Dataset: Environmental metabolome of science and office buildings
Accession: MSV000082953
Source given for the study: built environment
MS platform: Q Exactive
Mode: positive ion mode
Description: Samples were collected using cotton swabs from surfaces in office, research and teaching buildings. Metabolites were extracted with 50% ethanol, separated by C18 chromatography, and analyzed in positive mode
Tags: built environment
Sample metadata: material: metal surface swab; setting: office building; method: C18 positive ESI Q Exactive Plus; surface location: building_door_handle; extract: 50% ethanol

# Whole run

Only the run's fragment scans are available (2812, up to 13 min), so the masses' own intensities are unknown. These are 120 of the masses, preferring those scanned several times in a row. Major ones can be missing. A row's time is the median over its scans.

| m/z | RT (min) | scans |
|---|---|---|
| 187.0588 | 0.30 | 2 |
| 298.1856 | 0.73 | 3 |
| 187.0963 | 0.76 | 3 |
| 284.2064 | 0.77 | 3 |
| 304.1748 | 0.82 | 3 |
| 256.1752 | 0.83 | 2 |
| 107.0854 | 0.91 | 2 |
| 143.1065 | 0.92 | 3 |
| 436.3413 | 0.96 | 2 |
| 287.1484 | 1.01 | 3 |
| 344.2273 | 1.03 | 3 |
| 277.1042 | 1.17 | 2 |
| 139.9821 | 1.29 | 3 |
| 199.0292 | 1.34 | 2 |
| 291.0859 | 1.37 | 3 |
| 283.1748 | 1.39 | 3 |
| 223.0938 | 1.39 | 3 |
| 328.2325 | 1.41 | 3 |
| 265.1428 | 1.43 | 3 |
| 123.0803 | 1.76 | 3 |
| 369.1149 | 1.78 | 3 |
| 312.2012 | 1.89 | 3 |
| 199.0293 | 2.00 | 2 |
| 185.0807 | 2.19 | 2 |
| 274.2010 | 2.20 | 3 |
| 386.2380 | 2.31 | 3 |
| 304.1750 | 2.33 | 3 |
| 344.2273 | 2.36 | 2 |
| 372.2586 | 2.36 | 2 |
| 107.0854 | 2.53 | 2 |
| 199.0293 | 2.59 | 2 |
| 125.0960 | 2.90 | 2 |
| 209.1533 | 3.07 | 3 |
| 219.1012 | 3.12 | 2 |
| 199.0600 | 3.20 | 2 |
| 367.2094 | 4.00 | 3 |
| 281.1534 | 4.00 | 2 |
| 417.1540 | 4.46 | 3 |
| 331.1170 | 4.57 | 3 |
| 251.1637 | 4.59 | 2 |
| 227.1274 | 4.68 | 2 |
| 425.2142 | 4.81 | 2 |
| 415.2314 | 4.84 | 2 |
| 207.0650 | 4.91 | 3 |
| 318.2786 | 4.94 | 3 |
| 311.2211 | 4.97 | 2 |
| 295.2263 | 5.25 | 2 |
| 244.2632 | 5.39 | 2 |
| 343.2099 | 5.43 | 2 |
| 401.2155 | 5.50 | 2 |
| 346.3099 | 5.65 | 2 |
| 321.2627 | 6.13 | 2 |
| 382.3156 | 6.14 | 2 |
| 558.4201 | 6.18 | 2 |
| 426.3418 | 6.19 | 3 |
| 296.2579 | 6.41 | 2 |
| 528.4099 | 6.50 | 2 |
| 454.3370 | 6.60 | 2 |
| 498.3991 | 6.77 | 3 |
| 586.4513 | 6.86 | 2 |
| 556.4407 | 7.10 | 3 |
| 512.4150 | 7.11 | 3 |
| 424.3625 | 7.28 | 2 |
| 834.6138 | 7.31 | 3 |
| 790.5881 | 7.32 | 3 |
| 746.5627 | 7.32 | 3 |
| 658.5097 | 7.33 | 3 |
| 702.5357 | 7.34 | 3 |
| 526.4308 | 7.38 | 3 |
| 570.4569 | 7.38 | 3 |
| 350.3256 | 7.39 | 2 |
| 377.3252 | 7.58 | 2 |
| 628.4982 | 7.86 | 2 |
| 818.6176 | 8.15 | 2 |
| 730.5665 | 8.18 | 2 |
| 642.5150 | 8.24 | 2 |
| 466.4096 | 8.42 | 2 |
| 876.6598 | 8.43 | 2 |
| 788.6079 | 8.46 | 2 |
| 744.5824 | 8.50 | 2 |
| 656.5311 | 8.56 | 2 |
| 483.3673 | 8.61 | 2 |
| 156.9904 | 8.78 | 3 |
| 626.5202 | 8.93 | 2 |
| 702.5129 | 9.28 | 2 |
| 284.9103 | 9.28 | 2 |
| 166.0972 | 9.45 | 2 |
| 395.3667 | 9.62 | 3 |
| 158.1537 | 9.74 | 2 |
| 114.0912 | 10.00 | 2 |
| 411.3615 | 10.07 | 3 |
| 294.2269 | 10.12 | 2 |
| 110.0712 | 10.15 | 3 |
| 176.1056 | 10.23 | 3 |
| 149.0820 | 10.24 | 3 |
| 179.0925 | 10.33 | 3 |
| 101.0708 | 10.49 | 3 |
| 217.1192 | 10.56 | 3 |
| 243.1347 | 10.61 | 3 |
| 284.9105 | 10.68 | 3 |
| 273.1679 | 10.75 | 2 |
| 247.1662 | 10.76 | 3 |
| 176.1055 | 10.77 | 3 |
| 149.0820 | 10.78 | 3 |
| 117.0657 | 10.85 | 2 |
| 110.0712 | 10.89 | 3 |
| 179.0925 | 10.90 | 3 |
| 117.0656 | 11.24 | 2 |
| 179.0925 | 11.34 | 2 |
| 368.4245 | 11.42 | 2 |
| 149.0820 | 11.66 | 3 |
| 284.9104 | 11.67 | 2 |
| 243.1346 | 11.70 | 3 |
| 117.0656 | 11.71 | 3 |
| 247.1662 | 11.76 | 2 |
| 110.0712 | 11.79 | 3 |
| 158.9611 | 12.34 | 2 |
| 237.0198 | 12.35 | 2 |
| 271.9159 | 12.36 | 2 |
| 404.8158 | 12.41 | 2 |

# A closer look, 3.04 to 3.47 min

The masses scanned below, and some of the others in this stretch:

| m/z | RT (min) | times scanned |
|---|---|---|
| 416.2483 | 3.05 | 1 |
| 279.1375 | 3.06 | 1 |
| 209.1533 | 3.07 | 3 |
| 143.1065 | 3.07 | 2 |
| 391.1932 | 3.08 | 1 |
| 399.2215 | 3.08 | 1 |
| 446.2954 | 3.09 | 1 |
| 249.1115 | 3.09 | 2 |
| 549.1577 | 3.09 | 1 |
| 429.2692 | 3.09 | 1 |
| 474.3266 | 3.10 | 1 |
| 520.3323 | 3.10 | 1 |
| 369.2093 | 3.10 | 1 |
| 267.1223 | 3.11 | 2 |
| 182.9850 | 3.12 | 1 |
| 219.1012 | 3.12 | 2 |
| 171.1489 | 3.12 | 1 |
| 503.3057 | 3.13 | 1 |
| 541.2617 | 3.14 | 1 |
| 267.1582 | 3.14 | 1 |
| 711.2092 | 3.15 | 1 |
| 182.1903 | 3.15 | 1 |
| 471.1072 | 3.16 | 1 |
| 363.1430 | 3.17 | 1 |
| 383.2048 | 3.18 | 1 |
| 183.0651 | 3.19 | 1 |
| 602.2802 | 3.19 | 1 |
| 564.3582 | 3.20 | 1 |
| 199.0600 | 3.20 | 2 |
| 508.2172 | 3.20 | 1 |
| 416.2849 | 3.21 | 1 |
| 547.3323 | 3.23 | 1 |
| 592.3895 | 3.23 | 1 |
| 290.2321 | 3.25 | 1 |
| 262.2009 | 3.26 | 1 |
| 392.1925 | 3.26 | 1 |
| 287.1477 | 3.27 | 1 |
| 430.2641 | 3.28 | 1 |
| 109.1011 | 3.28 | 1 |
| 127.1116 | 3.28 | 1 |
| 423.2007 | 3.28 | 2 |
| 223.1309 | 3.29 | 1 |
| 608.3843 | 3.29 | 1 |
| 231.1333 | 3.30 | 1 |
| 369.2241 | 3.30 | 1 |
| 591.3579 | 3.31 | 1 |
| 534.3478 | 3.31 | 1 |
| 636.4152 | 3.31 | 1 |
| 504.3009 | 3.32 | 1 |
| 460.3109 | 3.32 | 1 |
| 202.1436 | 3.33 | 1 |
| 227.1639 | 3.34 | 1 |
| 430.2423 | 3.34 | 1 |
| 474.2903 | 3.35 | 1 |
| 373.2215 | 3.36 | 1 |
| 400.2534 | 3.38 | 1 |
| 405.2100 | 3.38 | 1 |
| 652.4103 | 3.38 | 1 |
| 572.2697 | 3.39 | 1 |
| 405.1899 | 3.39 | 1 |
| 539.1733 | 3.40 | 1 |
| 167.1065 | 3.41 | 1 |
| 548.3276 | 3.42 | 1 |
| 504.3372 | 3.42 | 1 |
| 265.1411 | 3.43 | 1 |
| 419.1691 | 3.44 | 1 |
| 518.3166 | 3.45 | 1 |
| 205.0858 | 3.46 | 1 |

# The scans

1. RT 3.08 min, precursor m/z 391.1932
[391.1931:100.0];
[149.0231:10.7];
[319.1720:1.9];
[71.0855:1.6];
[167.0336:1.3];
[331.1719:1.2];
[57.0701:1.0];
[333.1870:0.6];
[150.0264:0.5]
Precursor loses C2H4O2 to 331.1719. Formula candidates: C22H31O4S+, score 0.52. Under C22H31O4S+: fragment formulas: 333.1870 C20H29O2S+, 331.1719 C20H27O2S+, 319.1720 C19H27O2S+, 167.0336 C8H7O4+, 149.0231 C8H5O3+, 71.0855 C5H11+, 57.0701 C4H9+.

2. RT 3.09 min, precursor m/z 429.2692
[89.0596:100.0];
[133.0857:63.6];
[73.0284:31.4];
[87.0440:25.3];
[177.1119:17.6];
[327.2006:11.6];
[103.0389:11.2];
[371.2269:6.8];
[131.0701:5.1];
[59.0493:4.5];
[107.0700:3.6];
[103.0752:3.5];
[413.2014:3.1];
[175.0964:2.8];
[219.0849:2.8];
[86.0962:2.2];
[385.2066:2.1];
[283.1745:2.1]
C19H41O10+; most likely C19H40O10 as [M+H]+. No structure assigned.
Assigned peaks: 371.2269 C16H35O9+ (loss of C3H6O); 327.2006 C14H31O8+; 177.1119 C8H17O4+; 133.0857 C6H13O3+; 131.0701 C6H11O3+; 103.0389 C4H7O3+; 89.0596 C4H9O2+; 87.0440 C4H7O2+; 73.0284 C3H5O2+; 59.0493 C3H7O+
Ranked candidates for C19H40O10 [M+H]+: CC(O)COCCOCCOCCOCCOCCOCCOCCOCCO (0.13); CC(CO)OCCOCCOCCOCCOCCOCCOCCOCCO (in silico) (0.06); OCCCOCCOCCOCCOCCOCCOCCOCCOCCO (in silico) (0.04); nonaethylene glycol monomethyl ether, COCCOCCOCCOCCOCCOCCOCCOCCOCCO (0.04); other (0.73)

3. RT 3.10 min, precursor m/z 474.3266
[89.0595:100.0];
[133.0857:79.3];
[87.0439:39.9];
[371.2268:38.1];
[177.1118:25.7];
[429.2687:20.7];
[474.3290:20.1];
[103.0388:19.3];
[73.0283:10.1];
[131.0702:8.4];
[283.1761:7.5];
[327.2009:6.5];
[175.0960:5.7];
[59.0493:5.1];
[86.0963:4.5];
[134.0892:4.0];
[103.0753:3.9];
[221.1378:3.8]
C21H48NO10+; most likely C21H44O10 as [M+NH4]+. No structure assigned.
Assigned peaks: 474.3290 C21H48NO10+ (precursor); 429.2687 C19H41O10+ (loss of C2H7N); 371.2268 C16H35O9+; 327.2009 C14H31O8+; 177.1118 C8H17O4+; 175.0960 C8H15O4+; 133.0857 C6H13O3+; 131.0702 C6H11O3+; 103.0388 C4H7O3+; 89.0595 C4H9O2+; 87.0439 C4H7O2+; 73.0283 C3H5O2+; 59.0493 C3H7O+
Ranked candidates for C21H44O10 [M+NH4]+: CCCOCCOCCOCCOCCOCCOCCOCCOCCOCCO (0.10); CC(O)COC(C)COC(C)COCCOCCOCCOCCOCCOCCO (in silico) (0.08); CC(CO)OCC(C)OCC(C)OCCOCCOCCOCCOCCOCCO (in silico) (0.07); CC(C)OCCOCCOCCOCCOCCOCCOCCOCCOCCO (0.03); other (0.72)

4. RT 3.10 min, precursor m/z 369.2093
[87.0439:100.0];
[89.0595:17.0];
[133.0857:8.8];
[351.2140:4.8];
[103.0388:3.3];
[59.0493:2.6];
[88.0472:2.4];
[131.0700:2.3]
Fragments with one fitting formula: 133.0857 C6H13O3+, 89.0595 C4H9O2+, 87.0439 C4H7O2+. Formula candidates: C20H33O4S+, score 0.17.

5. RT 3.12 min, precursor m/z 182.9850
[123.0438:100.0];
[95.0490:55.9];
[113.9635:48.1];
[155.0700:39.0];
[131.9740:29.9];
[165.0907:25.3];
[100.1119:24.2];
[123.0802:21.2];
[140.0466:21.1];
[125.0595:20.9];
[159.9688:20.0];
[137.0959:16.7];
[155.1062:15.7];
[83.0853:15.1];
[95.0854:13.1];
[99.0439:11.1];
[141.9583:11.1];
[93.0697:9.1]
Likely iron adduct ion: FeC5H7N2O2+. A better scan would help confirm this.

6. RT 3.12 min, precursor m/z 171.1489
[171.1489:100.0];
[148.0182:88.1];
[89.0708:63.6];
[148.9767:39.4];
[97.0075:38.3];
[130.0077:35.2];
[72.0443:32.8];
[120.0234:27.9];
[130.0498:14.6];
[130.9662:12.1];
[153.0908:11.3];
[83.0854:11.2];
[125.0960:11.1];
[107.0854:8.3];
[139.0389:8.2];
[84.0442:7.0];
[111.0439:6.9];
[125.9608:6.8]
Ion formula probably C9H19N2O+. A better scan would help confirm this. Some main peaks are unassigned, so the spectrum may be mixed.

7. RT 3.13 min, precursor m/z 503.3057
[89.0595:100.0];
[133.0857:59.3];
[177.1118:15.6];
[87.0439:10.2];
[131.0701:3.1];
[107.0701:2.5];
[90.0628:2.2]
Level 2: undecaethylene glycol | C22H46O12 | [M+H]+ | OCCOCCOCCOCCOCCOCCOCCOCCOCCOCCOCCO.
Assigned peaks: 177.1118 C8H17O4+; 133.0857 C6H13O3+; 131.0701 C6H11O3+; 107.0701 C4H11O3+; 89.0595 C4H9O2+; 87.0439 C4H7O2+

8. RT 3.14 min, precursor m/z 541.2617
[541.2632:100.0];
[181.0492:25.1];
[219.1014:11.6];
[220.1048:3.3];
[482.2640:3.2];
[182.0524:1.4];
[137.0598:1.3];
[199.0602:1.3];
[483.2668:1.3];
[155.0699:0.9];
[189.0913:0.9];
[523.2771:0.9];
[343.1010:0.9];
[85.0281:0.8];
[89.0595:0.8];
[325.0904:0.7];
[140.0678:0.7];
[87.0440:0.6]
Comes out with scan 7, and together they fit one molecule, C22H46O12, as [M+H]+ there and [M+K]+ here. [M+K]+ of C22H46O12, probably undecaethylene glycol, OCCOCCOCCOCCOCCOCCOCCOCCOCCOCCOCCO. This ion alone may not settle the call.
Assigned peaks: 541.2632 C22H46KO12+ (precursor); 219.1014 C13H15O3+; 199.0602 C9H11O5+; 181.0492 C9H9O4+; 137.0598 C8H9O2+

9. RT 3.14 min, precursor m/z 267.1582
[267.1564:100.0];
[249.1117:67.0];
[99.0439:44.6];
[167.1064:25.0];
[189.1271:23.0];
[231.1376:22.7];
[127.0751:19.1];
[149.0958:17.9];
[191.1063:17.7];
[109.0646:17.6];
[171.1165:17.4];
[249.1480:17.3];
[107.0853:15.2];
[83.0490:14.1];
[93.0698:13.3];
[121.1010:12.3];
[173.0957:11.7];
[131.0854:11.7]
Precursor loses H2O to 249.1480, 2 H2O to 231.1376, C6H10O4 to 121.1010. Fragments with one fitting formula: 167.1064 C10H15O2+, 149.0958 C10H13O+, 131.0854 C10H11+, 127.0751 C7H11O2+, 121.1010 C9H13+, 109.0646 C7H9O+, 107.0853 C8H11+, 99.0439 C5H7O2+, 93.0698 C7H9+, 83.0490 C5H7O+.

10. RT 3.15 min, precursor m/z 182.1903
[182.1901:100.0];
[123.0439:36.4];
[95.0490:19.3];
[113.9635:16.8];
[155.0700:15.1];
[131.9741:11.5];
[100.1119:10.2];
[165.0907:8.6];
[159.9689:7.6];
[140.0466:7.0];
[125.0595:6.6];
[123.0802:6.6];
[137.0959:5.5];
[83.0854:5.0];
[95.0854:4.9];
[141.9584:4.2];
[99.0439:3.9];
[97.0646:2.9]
Ion formula probably C12H24N+.

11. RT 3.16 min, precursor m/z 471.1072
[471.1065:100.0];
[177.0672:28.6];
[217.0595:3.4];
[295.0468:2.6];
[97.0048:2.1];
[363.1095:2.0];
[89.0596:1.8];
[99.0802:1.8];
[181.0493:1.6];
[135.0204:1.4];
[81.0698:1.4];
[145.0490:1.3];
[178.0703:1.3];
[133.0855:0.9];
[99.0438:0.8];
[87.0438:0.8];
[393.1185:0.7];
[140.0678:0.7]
Fragments with one fitting formula: 99.0802 C6H11O+, 89.0596 C4H9O2+.

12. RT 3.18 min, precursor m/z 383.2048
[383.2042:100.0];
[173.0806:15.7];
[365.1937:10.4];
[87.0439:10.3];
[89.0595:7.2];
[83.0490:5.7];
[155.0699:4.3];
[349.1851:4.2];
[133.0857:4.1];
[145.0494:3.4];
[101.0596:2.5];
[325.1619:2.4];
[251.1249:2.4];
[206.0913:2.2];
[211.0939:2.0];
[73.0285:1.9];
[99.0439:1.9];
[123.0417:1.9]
C18H32NaO7+; most likely C18H32O7 as [M+Na]+. No structure assigned. A better scan would help confirm this.
Assigned peaks: 383.2042 C18H32NaO7+ (precursor); 365.1937 C18H30NaO6+ (loss of H2O); 325.1619 C15H26NaO6+ (loss of C3H6O); 251.1249 C12H20NaO4+; 211.0939 C9H16NaO4+; 173.0806 C8H13O4+; 155.0699 C8H11O3+; 145.0494 C6H9O4+; 133.0857 C6H13O3+; 123.0417 C5H8NaO2+; 101.0596 C5H9O2+; 99.0439 C5H7O2+; 89.0595 C4H9O2+; 87.0439 C4H7O2+; 83.0490 C5H7O+; 73.0285 C3H5O2+

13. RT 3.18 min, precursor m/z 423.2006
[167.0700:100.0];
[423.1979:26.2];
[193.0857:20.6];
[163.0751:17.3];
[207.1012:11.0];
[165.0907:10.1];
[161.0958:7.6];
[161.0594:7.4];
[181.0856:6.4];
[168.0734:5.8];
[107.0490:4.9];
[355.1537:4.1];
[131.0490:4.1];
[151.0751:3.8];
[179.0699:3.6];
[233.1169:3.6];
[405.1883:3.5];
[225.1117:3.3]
[M+H]+ of C22H30O8; best candidate, uncertain: 5,5'-Dimethoxysecoisolariciresinol, COc1cc(CC(CO)C(CO)Cc2cc(OC)c(O)c(OC)c2)cc(OC)c1O.
Assigned peaks: 423.1979 C22H31O8+ (precursor); 355.1537 C21H23O5+; 207.1012 C12H15O3+; 193.0857 C11H13O3+; 181.0856 C10H13O3+; 167.0700 C9H11O3+; 165.0907 C10H13O2+; 163.0751 C10H11O2+; 161.0958 C11H13O+; 161.0594 C10H9O2+; 131.0490 C9H7O+; 107.0490 C7H7O+
Ranked candidates for C22H30O8 [M+H]+: 5,5'-Dimethoxysecoisolariciresinol, COc1cc(CC(CO)C(CO)Cc2cc(OC)c(O)c(OC)c2)cc(OC)c1O (0.55); COc1cc(CC(O)C(O)CC(O)CCc2cc(OC)c(O)c(OC)c2)ccc1O (0.04); other (0.41)

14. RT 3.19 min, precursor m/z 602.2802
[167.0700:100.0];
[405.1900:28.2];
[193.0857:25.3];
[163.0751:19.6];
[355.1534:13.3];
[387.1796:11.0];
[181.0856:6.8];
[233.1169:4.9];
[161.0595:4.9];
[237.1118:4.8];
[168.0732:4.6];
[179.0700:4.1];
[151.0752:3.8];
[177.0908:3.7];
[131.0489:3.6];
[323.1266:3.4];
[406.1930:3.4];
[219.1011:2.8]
[M+NH4]+ of C28H40O13; a weak lead is COc1cc(CC(CO)C(COC2OC(CO)C(O)C(O)C2O)Cc2cc(OC)c(O)c(OC)c2)cc(OC)c1O or something close to it.
Assigned peaks: 405.1900 C22H29O7+; 237.1118 C13H17O4+; 233.1169 C14H17O3+; 193.0857 C11H13O3+; 181.0856 C10H13O3+; 179.0700 C10H11O3+; 167.0700 C9H11O3+; 163.0751 C10H11O2+; 161.0595 C10H9O2+
Ranked candidates for C28H40O13 [M+NH4]+: COc1cc(CC(CO)C(COC2OC(CO)C(O)C(O)C2O)Cc2cc(OC)c(O)c(OC)c2)cc(OC)c1O (0.23); COCC(Cc1cc(OC)c(O)c(OC)c1)C(COC1OC(CO)C(O)C(O)C1O)Cc1cc(O)c(O)c(OC)c1 (0.04); COc1cc(CC(CO)C(CO)Cc2cc(OC)c(OC3OC(CO)C(O)C(O)C3O)c(OC)c2)cc(OC)c1O (0.03); other (0.70)

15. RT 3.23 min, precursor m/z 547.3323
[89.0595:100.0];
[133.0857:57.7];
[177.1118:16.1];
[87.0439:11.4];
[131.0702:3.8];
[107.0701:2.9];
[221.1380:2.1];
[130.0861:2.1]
[M+H]+ of C24H50O13, probably dodecaethylene glycol, OCCOCCOCCOCCOCCOCCOCCOCCOCCOCCOCCOCCO. Likely class: Organooxygen compounds.
Assigned peaks: 177.1118 C8H17O4+; 133.0857 C6H13O3+; 89.0595 C4H9O2+; 87.0439 C4H7O2+
Ranked candidates for C24H50O13 [M+H]+: dodecaethylene glycol, OCCOCCOCCOCCOCCOCCOCCOCCOCCOCCOCCOCCO (0.84); other (0.16)

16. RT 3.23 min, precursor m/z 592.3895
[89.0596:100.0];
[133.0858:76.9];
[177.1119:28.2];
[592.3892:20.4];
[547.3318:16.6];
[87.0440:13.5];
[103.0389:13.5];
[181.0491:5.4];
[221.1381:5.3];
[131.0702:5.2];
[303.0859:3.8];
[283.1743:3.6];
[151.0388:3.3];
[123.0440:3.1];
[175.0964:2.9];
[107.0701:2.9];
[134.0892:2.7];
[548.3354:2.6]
C26H58NO13+; most likely C26H54O13 as [M+NH4]+. No structure assigned.
Assigned peaks: 592.3892 C26H58NO13+ (precursor); 547.3318 C24H51O13+ (loss of C2H7N); 221.1381 C10H21O5+; 181.0491 C9H9O4+; 177.1119 C8H17O4+; 133.0858 C6H13O3+; 131.0702 C6H11O3+; 103.0389 C4H7O3+; 89.0596 C4H9O2+; 87.0440 C4H7O2+
Ranked candidates for C26H54O13 [M+NH4]+: CCOCCOCCOCCOCCOCCOCCOCCOCCOCCOCCOCCOCCO (0.43); OCCOCCOCCOCCOCCOCCCCOCCOCCOCCOCCOCCOCCO (0.05); other (0.52)

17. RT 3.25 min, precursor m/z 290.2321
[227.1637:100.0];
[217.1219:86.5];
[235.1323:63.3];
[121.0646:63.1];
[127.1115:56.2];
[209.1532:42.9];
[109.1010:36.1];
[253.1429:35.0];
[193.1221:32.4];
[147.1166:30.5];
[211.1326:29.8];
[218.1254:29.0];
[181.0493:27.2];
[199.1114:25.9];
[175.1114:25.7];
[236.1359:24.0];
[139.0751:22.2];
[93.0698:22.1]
Ion formula probably C15H32NO4+.
Assigned peaks: 227.1637 C13H23O3+; 209.1532 C13H21O2+; 147.1166 C11H15+; 139.0751 C8H11O2+; 127.1115 C8H15O+; 121.0646 C8H9O+; 109.1010 C8H13+; 93.0698 C7H9+

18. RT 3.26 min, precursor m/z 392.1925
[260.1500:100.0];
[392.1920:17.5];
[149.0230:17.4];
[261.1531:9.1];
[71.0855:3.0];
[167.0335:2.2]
Likely magnesium adduct ion: MgC16H33N2O5Cl+.

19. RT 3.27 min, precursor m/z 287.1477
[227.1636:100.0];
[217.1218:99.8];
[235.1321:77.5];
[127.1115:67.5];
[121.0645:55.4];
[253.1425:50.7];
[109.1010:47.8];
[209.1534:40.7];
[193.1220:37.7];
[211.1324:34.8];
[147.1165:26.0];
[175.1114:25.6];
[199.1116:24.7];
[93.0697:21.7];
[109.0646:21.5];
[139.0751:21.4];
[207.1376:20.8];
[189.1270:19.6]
Ion formula probably C14H23O6+. This ion alone may not settle the call.
Assigned peaks: 211.1324 C12H19O3+ (loss of C2H4O3); 209.1534 C13H21O2+ (loss of CH2O4); 207.1376 C13H19O2+ (loss of CH4O4); 193.1220 C12H17O2+ (loss of C2H6O4); 189.1270 C13H17O+; 175.1114 C12H15O+; 147.1165 C11H15+; 139.0751 C8H11O2+; 127.1115 C8H15O+; 121.0645 C8H9O+; 109.1010 C8H13+; 109.0646 C7H9O+; 93.0697 C7H9+

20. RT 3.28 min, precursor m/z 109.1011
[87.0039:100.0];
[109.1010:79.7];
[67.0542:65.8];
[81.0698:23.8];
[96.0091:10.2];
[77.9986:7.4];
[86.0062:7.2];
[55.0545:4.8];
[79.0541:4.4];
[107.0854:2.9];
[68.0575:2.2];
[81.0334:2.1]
Composition C8H13+; not identified further.

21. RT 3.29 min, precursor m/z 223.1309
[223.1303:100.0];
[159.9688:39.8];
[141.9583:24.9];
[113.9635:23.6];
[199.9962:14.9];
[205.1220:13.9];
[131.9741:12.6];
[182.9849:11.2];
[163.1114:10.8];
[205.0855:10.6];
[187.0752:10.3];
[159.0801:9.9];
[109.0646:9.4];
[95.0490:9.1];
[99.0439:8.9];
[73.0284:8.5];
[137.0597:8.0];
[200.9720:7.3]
Ion formula probably C11H20NaO3+. Possibly formed in the source. Some main peaks are unassigned, so the spectrum may be mixed.

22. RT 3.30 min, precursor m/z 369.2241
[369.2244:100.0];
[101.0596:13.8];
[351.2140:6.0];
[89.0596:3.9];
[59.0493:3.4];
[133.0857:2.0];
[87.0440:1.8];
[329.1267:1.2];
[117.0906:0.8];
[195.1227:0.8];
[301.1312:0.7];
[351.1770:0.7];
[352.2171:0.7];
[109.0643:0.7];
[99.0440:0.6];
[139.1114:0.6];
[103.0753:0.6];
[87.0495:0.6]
C18H34NaO6+; most likely C18H34O6 as [M+Na]+. No structure assigned. A better scan would help confirm this.
Assigned peaks: 369.2244 C18H34NaO6+ (precursor); 351.2140 C18H32NaO5+ (loss of H2O); 195.1227 C8H19O5+; 139.1114 C9H15O+; 133.0857 C6H13O3+; 117.0906 C6H13O2+; 109.0643 C7H9O+; 103.0753 C5H11O2+; 101.0596 C5H9O2+; 99.0440 C5H7O2+; 89.0596 C4H9O2+; 87.0440 C4H7O2+; 59.0493 C3H7O+

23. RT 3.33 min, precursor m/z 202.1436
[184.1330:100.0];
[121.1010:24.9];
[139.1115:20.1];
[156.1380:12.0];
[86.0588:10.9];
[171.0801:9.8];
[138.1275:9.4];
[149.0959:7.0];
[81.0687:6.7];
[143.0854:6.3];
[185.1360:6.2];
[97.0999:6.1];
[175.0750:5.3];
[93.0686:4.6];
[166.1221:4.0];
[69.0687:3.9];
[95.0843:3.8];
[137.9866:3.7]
[M+H]+ of C10H19NO3; best candidate, uncertain: 10-amino-10-oxodecanoic acid, NC(=O)CCCCCCCCC(=O)O.
Assigned peaks: 184.1330 C10H18NO2+ (loss of H2O); 166.1221 C10H16NO+ (loss of 2 H2O); 156.1380 C9H18NO+ (loss of CH2O2); 149.0959 C10H13O+ (loss of 2 H2O + NH3); 139.1115 C9H15O+ (loss of CH5NO2); 138.1275 C9H16N+ (loss of CH2O2 + H2O); 121.1010 C9H13+
Ranked candidates for C10H19NO3 [M+H]+: 10-amino-10-oxodecanoic acid, NC(=O)CCCCCCCCC(=O)O (0.60); 8-amino-3,6-dimethyl-8-oxooctanoic acid, CC(CCC(C)CC(=O)O)CC(N)=O (0.08); other (0.32)

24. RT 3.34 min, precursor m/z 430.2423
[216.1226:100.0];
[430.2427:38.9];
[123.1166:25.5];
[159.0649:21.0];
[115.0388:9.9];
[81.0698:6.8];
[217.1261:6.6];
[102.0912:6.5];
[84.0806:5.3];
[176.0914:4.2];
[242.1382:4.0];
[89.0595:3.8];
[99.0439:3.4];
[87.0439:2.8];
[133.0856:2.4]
[M+H]+ of C21H35NO8, probably COC(=O)CCC(=O)OCCN1C(C)(C)CC(OC(=O)CCC(=O)OC)CC1(C)C. Likely class: Carboxylic acids and derivatives.
Assigned peaks: 430.2427 C21H36NO8+ (precursor); 216.1226 C10H18NO4+; 176.0914 C7H14NO4+; 159.0649 C7H11O4+; 123.1166 C9H15+; 115.0388 C5H7O3+; 102.0912 C5H12NO+; 84.0806 C5H10N+ tetrahydropyridinium (piperidine type); 81.0698 C6H9+
Ranked candidates for C21H35NO8 [M+H]+: COC(=O)CCC(=O)OCCN1C(C)(C)CC(OC(=O)CCC(=O)OC)CC1(C)C (0.78); other (0.22)

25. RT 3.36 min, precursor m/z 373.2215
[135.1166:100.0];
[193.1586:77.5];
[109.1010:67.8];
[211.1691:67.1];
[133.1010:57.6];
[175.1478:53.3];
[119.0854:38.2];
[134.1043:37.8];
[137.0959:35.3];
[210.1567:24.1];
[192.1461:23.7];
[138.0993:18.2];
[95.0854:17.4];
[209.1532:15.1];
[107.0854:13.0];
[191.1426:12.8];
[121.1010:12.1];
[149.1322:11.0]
C19H33O7+; most likely C19H32O7 as [M+H]+. No structure assigned.
Assigned peaks: 211.1691 C13H23O2+; 209.1532 C13H21O2+; 193.1586 C13H21O+; 191.1426 C13H19O+; 175.1478 C13H19+; 149.1322 C11H17+; 137.0959 C9H13O+; 135.1166 C10H15+; 133.1010 C10H13+; 121.1010 C9H13+; 119.0854 C9H11+; 109.1010 C8H13+; 107.0854 C8H11+; 95.0854 C7H11+
Ranked candidates for C19H32O7 [M+H]+: CC1=CC(=O)CC(C)(C)C1CCC(C)OC1OC(CO)C(O)C(O)C1O (0.12); other (0.88)

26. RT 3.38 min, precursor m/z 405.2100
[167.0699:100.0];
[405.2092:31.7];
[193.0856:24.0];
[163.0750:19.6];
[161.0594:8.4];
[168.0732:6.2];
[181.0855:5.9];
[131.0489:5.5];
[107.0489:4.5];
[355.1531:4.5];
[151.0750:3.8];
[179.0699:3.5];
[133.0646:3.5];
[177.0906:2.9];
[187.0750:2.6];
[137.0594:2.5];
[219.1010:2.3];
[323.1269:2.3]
C17H34NaO9+; most likely C17H34O9 as [M+Na]+. No structure assigned. This ion alone may not settle the call.
Assigned peaks: 405.2092 C17H34NaO9+ (precursor); 193.0856 C11H13O3+; 181.0855 C10H13O3+; 167.0699 C9H11O3+; 163.0750 C10H11O2+; 161.0594 C10H9O2+; 131.0489 C9H7O+; 107.0489 C7H7O+

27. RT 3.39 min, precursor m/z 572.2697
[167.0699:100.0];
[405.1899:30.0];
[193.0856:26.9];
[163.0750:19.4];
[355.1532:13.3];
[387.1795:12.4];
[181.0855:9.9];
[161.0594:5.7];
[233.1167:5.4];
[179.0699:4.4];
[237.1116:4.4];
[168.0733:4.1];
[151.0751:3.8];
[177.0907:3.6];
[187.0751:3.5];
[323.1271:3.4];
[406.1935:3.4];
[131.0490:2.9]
[M+NH4]+ of C27H38O12; a weak lead is Ssioriside, COc1cc(CC(CO)C(COC2OCC(O)C(O)C2O)Cc2cc(OC)c(O)c(OC)c2)cc(OC)c1O or something close to it.
Assigned peaks: 405.1899 C22H29O7+; 237.1116 C13H17O4+; 233.1167 C14H17O3+; 193.0856 C11H13O3+; 181.0855 C10H13O3+; 179.0699 C10H11O3+; 167.0699 C9H11O3+; 163.0750 C10H11O2+; 161.0594 C10H9O2+

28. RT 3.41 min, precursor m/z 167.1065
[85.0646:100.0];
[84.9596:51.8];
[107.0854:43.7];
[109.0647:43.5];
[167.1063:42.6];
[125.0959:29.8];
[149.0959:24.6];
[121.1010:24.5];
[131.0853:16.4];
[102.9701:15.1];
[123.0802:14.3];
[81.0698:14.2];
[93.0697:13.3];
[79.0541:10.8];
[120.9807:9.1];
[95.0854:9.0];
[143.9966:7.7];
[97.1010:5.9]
C10H15O2+; most likely C10H14O2 as [M+H]+. No structure assigned.
Assigned peaks: 167.1063 C10H15O2+ (precursor); 149.0959 C10H13O+ (loss of H2O); 131.0853 C10H11+ (loss of 2 H2O); 125.0959 C8H13O+ (loss of C2H2O); 123.0802 C8H11O+ (loss of C2H4O); 121.1010 C9H13+ (loss of CH2O2); 109.0647 C7H9O+ (loss of C3H6O); 107.0854 C8H11+ (loss of C2H4O2); 97.1010 C7H13+ (loss of C3H2O2); 95.0854 C7H11+ (loss of C3H4O2); 93.0697 C7H9+ (loss of C3H6O2); 85.0646 C5H9O+ (loss of C5H6O); 81.0698 C6H9+ (loss of C4H6O2); 79.0541 C6H7+ (loss of C4H8O2)

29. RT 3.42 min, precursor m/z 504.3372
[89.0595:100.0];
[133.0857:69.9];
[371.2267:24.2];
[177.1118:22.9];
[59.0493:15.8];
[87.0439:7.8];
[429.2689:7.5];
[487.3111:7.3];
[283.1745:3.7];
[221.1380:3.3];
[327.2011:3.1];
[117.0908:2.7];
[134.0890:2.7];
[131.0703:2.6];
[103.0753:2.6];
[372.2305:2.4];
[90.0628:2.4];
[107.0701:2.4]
[M+NH4]+ of C22H46O11; best candidate, uncertain: CCOCCOCCOCCOCCOCCOCCOCCOCCOCCOCCO. Likely class: Organooxygen compounds.
Assigned peaks: 487.3111 C22H47O11+ (loss of NH3); 429.2689 C19H41O10+ (loss of C3H9NO); 371.2267 C16H35O9+; 177.1118 C8H17O4+; 133.0857 C6H13O3+; 89.0595 C4H9O2+; 87.0439 C4H7O2+; 59.0493 C3H7O+
Ranked candidates for C22H46O11 [M+NH4]+: CCOCCOCCOCCOCCOCCOCCOCCOCCOCCOCCO (0.61); OCCOCCOCCOCCOCCCCOCCOCCOCCOCCOCCO (0.03); other (0.36)

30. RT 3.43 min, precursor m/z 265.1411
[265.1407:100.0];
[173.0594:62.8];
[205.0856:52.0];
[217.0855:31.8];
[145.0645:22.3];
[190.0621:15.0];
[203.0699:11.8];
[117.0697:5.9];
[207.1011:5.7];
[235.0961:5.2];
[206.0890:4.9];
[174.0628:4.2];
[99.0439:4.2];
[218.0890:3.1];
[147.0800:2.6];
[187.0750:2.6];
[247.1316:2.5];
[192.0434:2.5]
Ion formula probably C13H22NaO4+. This ion alone may not settle the call.

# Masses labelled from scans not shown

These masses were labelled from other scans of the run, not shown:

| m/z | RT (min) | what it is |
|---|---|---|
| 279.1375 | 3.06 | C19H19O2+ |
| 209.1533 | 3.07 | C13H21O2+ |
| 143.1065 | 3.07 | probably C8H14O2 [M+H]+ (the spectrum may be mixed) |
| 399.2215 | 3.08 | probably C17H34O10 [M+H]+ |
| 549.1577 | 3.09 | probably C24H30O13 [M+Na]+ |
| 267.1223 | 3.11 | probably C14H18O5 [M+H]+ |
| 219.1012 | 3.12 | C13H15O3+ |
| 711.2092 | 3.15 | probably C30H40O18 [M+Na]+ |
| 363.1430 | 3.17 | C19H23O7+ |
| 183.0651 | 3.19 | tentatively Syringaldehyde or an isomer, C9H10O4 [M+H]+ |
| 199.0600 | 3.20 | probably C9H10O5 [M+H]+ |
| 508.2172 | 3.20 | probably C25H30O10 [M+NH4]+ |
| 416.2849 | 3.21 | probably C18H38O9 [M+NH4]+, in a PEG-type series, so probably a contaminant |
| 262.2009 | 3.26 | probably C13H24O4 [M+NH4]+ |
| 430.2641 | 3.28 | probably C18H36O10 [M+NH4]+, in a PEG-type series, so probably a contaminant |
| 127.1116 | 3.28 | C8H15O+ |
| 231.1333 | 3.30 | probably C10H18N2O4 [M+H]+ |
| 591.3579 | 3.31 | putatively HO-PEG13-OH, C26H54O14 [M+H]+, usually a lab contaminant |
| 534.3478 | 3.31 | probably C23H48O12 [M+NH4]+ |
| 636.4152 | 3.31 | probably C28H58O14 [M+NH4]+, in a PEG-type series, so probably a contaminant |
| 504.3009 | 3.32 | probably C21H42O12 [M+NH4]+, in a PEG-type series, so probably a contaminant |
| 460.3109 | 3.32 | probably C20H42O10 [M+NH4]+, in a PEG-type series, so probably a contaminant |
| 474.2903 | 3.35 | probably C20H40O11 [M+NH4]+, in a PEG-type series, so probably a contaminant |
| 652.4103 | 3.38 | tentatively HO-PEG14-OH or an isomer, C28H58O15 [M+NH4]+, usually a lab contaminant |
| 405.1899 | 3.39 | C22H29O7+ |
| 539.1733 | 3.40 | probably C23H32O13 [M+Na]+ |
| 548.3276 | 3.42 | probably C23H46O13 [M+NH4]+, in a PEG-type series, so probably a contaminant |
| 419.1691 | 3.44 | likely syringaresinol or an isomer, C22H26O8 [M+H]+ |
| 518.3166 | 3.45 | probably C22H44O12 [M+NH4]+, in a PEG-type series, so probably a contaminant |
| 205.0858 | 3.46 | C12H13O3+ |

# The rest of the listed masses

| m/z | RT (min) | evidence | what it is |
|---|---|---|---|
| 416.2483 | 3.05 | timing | probably [M+NH4]+ of the molecule that gives 399.2215 (C17H34O10) |
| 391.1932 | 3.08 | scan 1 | not assigned |
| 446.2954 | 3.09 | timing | probably [M+NH4]+ of the molecule that gives 429.2692 (C19H40O10) |
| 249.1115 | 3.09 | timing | probably [M+H-H2O]+ of the molecule that gives 267.1223 (C14H18O5) |
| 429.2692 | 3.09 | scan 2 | probably C19H40O10 [M+H]+ |
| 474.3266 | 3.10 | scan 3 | probably C21H44O10 [M+NH4]+ |
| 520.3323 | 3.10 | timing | probably [M+NH4]+ of the molecule that gives 503.3057 (putatively undecaethylene glycol), usually a lab contaminant |
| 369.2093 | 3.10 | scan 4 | not assigned |
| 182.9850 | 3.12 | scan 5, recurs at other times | probably an iron adduct ion (perhaps background, or a peak's tail) |
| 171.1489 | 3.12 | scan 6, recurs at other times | tentatively C9H19N2O+ (the spectrum may be mixed) (perhaps background, or a peak's tail) |
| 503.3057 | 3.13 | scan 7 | putatively undecaethylene glycol, C22H46O12 [M+H]+, usually a lab contaminant |
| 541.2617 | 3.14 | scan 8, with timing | probably [M+K]+ of the molecule that gives 503.3057 (putatively undecaethylene glycol), usually a lab contaminant |
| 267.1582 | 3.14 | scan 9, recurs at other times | not assigned (perhaps background, or a peak's tail) |
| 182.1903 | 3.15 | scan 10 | tentatively C12H24N+ |
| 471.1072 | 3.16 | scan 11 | not assigned |
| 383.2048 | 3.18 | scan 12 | probably C18H32O7 [M+Na]+ |
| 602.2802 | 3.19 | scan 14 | tentatively COc1cc(CC(CO)C(COC2OC(CO)C(O)C(O)C2O)Cc2cc(OC)c(O)c(OC)c2)cc(OC)c1O or an isomer, C28H40O13 [M+NH4]+ |
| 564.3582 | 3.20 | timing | probably [M+NH4]+ of the molecule that gives 547.3323 (likely dodecaethylene glycol), usually a lab contaminant |
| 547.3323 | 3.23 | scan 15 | likely dodecaethylene glycol, C24H50O13 [M+H]+, usually a lab contaminant |
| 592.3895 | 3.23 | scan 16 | probably C26H54O13 [M+NH4]+, in a PEG-type series, so probably a contaminant |
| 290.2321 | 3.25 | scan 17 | tentatively C15H32NO4+ |
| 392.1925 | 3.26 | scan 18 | probably a magnesium adduct ion |
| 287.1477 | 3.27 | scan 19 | tentatively C14H23O6+ |
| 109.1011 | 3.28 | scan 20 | probably C8H13+ |
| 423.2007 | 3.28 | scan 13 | tentatively 5,5'-Dimethoxysecoisolariciresinol, C22H30O8 [M+H]+ |
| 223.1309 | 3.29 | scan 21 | tentatively C11H20NaO3+ (the spectrum may be mixed) |
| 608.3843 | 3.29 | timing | probably [M+NH4]+ of the molecule that gives 591.3579 (putatively HO-PEG13-OH), usually a lab contaminant |
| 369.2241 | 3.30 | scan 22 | probably C18H34O6 [M+Na]+ |
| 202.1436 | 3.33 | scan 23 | tentatively 10-amino-10-oxodecanoic acid, C10H19NO3 [M+H]+ |
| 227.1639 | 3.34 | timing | probably [M+H-H2O]+ of the molecule that gives 262.2009 (C13H24O4) |
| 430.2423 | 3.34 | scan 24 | likely COC(=O)CCC(=O)OCCN1C(C)(C)CC(OC(=O)CCC(=O)OC)CC1(C)C, C21H35NO8 [M+H]+, usually a lab contaminant |
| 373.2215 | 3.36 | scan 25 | probably C19H32O7 [M+H]+ |
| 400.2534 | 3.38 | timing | probably [M+NH4]+ of the molecule that gives 405.2100 (C17H34O9) |
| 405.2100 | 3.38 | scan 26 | probably C17H34O9 [M+Na]+ |
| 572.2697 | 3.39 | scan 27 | tentatively Ssioriside or an isomer, C27H38O12 [M+NH4]+ |
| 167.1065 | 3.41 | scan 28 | probably C10H14O2 [M+H]+ |
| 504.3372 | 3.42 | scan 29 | tentatively CCOCCOCCOCCOCCOCCOCCOCCOCCOCCOCCO, C22H46O11 [M+NH4]+, usually a lab contaminant |
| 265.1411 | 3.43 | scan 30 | tentatively C13H22NaO4+ |

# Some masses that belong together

- At 3.08 min, 2 masses probably come from one molecule, C17H34O10: 399.2215 [M+H]+ and 416.2483 [M+NH4]+.
- At 3.09 min, 2 masses probably come from one molecule, C19H40O10: 429.2692 [M+H]+ and 446.2954 [M+NH4]+.
- At 3.11 min, 2 masses probably come from one molecule, C14H18O5: 267.1223 [M+H]+ and 249.1115 [M+H-H2O]+.
- At 3.13 min, 3 masses probably come from one molecule, putatively undecaethylene glycol (C22H46O12), usually a lab contaminant: 503.3057 [M+H]+, 520.3323 [M+NH4]+ and 541.2617 [M+K]+.
- At 3.23 min, 2 masses probably come from one molecule, likely dodecaethylene glycol (C24H50O13), usually a lab contaminant: 547.3323 [M+H]+ and 564.3582 [M+NH4]+.
- At 3.26 min, 2 masses probably come from one molecule, C13H24O4: 262.2009 [M+NH4]+ and 227.1639 [M+H-H2O]+.
- At 3.31 min, 2 masses probably come from one molecule, putatively HO-PEG13-OH (C26H54O14), usually a lab contaminant: 591.3579 [M+H]+ and 608.3843 [M+NH4]+.
- At 3.38 min, 2 masses probably come from one molecule, C17H34O9: 405.2100 [M+Na]+ and 400.2534 [M+NH4]+.